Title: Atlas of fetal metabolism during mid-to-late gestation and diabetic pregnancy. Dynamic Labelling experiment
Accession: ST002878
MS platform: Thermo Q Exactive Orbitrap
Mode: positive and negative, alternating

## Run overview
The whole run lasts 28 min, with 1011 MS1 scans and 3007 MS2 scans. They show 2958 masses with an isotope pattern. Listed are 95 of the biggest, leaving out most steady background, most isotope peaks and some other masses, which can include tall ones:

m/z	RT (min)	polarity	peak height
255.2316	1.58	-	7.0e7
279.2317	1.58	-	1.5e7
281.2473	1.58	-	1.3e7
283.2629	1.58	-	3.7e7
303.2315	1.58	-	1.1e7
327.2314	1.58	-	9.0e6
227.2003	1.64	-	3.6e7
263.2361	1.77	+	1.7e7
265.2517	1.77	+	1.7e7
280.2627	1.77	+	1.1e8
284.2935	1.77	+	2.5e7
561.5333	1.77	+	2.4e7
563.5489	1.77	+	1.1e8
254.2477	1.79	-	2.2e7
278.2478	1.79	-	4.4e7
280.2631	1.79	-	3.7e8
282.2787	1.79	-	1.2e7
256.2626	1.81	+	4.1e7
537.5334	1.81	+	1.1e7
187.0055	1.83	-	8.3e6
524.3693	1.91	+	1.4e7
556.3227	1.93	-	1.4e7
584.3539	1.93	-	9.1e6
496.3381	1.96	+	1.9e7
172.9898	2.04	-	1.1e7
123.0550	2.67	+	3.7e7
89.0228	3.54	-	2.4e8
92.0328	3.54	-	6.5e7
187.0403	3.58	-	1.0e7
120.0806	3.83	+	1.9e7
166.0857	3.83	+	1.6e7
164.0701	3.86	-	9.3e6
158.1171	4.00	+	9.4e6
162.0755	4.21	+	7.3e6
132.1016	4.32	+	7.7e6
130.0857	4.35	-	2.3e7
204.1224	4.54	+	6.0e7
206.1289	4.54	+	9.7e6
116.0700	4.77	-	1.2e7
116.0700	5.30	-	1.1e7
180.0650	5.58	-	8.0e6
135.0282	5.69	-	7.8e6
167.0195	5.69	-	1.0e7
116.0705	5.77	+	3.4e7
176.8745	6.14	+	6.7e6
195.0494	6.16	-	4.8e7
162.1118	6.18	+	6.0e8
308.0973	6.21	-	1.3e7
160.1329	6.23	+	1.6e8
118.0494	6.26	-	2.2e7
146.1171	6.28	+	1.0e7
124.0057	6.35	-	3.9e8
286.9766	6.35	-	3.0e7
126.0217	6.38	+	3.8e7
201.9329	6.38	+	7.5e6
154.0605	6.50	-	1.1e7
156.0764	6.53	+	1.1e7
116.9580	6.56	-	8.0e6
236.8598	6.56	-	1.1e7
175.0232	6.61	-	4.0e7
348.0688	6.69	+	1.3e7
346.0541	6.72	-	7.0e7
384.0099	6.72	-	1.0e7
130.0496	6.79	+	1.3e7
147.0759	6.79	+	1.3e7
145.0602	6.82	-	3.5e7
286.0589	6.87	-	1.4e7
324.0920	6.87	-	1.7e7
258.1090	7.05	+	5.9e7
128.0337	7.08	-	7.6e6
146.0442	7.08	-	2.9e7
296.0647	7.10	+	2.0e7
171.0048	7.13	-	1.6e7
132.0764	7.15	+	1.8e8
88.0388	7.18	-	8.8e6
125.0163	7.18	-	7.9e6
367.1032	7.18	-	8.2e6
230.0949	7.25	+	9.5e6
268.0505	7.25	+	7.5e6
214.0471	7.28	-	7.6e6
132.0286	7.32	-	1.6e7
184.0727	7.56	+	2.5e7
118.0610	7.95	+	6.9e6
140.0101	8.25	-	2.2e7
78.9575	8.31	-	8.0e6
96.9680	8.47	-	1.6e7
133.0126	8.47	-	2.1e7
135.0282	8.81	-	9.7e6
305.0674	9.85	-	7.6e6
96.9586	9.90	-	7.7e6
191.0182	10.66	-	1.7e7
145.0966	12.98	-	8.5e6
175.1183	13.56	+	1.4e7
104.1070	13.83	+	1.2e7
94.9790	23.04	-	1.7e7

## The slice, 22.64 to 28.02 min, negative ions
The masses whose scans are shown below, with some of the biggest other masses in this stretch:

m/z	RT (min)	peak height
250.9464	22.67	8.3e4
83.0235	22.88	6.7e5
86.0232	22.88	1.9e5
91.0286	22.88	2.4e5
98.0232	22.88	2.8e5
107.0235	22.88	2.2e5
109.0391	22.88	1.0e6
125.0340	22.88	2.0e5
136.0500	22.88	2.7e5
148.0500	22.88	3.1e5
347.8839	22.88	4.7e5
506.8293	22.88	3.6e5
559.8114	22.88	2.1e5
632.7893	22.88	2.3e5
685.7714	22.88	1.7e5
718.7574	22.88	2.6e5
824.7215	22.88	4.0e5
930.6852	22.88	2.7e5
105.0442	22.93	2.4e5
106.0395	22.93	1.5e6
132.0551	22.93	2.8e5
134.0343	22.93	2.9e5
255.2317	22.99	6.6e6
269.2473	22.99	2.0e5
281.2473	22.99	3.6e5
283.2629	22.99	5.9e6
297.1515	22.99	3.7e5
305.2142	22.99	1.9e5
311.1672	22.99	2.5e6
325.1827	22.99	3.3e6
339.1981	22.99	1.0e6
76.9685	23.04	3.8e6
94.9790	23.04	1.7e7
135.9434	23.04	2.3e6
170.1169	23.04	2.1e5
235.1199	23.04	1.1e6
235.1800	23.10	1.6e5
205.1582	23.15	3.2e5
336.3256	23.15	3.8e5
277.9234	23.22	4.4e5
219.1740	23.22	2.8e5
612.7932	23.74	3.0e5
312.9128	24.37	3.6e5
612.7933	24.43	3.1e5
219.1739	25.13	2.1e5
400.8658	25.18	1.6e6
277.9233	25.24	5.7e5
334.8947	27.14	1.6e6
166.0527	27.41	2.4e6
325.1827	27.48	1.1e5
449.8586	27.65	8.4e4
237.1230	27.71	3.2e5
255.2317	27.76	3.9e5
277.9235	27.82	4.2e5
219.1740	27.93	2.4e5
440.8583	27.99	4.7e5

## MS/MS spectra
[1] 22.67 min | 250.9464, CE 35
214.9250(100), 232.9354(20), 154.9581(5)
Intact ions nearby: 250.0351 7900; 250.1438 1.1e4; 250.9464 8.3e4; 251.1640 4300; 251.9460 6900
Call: Likely inorganic or metal-containing ion. Estimated probability 0.80.

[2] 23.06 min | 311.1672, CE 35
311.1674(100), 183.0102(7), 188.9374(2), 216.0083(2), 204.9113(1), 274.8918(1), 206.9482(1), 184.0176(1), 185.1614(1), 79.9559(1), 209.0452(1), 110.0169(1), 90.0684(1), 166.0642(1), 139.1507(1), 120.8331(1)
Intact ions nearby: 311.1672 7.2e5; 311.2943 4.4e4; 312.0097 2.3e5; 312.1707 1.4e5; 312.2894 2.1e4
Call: C17H27O3S-; most likely C17H28O3S as [M-H]-. No structure assigned.

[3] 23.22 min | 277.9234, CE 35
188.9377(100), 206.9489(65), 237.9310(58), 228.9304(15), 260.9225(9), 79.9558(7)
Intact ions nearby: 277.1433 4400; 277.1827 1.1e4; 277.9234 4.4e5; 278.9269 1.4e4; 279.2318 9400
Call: Likely inorganic or metal-containing ion. Estimated probability 0.80.

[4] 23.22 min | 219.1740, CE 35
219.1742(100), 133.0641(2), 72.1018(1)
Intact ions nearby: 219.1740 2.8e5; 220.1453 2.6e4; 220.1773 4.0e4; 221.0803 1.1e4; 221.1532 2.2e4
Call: Tentative composition C15H23O-. A better scan would help confirm this.

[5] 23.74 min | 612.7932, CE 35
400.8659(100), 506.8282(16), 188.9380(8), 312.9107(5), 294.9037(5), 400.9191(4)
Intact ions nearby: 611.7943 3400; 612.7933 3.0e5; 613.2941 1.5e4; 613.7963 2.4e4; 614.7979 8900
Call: Likely inorganic or metal-containing ion. Estimated probability 0.80.

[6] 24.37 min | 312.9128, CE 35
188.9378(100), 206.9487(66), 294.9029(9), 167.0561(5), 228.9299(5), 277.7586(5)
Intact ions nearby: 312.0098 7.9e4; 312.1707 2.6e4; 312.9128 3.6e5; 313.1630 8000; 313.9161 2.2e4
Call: Likely inorganic or metal-containing ion. Estimated probability 0.80.

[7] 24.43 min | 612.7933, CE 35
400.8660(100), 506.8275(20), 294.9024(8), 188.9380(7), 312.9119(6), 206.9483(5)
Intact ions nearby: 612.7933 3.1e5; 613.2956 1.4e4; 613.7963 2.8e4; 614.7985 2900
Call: Likely inorganic or metal-containing ion. Estimated probability 0.80.

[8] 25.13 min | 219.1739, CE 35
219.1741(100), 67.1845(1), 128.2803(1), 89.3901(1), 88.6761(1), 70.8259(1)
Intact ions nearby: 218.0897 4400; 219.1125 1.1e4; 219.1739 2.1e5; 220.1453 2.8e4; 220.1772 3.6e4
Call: Tentative composition C15H23O-. A better scan would help confirm this.

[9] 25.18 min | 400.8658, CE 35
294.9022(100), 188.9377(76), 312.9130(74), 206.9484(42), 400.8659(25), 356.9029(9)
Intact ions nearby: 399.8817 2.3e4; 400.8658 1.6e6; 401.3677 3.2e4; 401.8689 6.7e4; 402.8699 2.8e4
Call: Likely inorganic or metal-containing ion. Estimated probability 0.80.

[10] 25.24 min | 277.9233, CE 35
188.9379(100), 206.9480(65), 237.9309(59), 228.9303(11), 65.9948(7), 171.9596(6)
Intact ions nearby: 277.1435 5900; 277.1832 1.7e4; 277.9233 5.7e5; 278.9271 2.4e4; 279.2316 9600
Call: Likely inorganic or metal-containing ion. Estimated probability 0.80.

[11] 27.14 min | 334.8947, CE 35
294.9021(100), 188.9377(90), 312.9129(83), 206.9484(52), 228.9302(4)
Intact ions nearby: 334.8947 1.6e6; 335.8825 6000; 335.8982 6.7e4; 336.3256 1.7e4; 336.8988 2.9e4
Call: Likely inorganic or metal-containing ion. Estimated probability 0.80.

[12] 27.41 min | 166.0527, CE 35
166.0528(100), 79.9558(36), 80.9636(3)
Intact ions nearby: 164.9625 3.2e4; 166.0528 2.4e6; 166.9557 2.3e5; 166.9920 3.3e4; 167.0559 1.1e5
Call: Likely inorganic or metal-containing ion. A better scan would help confirm this. Estimated probability 0.78.

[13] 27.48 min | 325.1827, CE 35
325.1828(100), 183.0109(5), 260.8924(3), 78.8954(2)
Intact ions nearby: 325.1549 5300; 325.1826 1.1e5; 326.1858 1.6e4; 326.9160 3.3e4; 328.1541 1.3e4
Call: Tentative composition C18H29O3S-.

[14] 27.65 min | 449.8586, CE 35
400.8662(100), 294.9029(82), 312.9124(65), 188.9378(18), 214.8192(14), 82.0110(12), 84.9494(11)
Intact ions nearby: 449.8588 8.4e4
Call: Likely inorganic or metal-containing ion. Estimated probability 0.80.

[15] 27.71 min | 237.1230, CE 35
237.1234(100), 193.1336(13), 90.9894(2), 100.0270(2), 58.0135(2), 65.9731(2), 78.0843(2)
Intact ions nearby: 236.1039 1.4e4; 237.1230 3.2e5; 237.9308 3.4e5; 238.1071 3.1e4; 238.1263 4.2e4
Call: Ion formula C12H17N2O3-; adduct and structure open. A better scan would help confirm this. Estimated probability 0.97.
Peak formulas, by exact mass:
  237.1234: C12H17N2O3- (precursor)
  193.1336: C11H17N2O- (CO2 lost)

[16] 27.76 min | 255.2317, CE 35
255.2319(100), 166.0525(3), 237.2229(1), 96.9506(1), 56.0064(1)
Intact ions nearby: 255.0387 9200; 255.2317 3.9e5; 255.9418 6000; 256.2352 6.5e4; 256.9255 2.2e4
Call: Ion formula C16H31O2-; adduct and structure open.

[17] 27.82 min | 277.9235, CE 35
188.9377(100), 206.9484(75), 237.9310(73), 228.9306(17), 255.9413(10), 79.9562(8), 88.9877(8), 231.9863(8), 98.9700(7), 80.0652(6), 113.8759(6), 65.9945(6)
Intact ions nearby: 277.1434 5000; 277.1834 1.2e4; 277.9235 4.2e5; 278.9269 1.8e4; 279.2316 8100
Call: Likely inorganic or metal-containing ion. Estimated probability 0.80.

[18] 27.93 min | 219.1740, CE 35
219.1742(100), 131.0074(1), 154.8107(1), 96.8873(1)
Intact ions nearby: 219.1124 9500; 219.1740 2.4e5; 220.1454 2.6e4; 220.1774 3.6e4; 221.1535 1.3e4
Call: Tentative composition C15H23O-.

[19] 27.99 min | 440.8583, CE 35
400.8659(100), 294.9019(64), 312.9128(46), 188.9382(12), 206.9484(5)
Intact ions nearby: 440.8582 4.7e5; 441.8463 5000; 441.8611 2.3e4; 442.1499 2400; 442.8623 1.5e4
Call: Likely inorganic or metal-containing ion. Estimated probability 0.80.

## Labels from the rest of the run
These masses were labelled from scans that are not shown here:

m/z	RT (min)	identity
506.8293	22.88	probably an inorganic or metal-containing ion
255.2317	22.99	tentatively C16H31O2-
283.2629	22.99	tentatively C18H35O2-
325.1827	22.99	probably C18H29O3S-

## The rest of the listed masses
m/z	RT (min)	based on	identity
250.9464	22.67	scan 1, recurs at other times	probably an inorganic or metal-containing ion (perhaps background, or a peak's tail)
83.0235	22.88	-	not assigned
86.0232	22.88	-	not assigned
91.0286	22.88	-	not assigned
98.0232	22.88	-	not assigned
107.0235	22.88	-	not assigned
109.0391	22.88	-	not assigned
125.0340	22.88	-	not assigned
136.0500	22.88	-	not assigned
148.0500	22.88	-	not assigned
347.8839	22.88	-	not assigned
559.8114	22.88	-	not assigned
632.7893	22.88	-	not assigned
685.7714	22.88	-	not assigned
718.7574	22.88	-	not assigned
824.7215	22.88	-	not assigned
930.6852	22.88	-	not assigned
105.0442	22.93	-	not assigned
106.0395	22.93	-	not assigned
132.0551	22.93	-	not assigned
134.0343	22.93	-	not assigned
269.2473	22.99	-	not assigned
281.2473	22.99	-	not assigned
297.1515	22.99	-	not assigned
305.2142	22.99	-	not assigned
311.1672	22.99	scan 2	probably C17H28O3S [M-H]-
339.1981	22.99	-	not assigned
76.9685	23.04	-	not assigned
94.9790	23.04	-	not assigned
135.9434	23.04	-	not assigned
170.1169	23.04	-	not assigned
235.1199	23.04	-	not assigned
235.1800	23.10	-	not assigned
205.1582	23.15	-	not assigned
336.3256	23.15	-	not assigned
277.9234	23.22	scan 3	probably an inorganic or metal-containing ion
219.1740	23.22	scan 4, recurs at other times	tentatively C15H23O- (perhaps background, or a peak's tail)
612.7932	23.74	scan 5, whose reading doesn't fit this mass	not assigned
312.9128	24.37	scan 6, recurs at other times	probably an inorganic or metal-containing ion (perhaps background, or a peak's tail)
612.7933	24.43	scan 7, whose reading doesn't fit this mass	not assigned
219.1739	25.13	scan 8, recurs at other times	tentatively C15H23O- (perhaps background, or a peak's tail)
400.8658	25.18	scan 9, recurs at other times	probably an inorganic or metal-containing ion (perhaps background, or a peak's tail)
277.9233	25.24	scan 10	probably an inorganic or metal-containing ion
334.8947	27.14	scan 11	probably an inorganic or metal-containing ion
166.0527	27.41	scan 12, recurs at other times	probably an inorganic or metal-containing ion (perhaps background, or a peak's tail)
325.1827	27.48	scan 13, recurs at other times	tentatively C18H29O3S- (perhaps background, or a peak's tail)
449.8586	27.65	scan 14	probably an inorganic or metal-containing ion
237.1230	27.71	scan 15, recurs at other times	probably C12H17N2O3- (perhaps background, or a peak's tail)
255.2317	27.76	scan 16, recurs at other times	probably C16H31O2- (perhaps background, or a peak's tail)
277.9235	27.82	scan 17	probably an inorganic or metal-containing ion
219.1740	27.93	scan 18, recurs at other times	tentatively C15H23O- (perhaps background, or a peak's tail)
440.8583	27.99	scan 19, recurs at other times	probably an inorganic or metal-containing ion (perhaps background, or a peak's tail)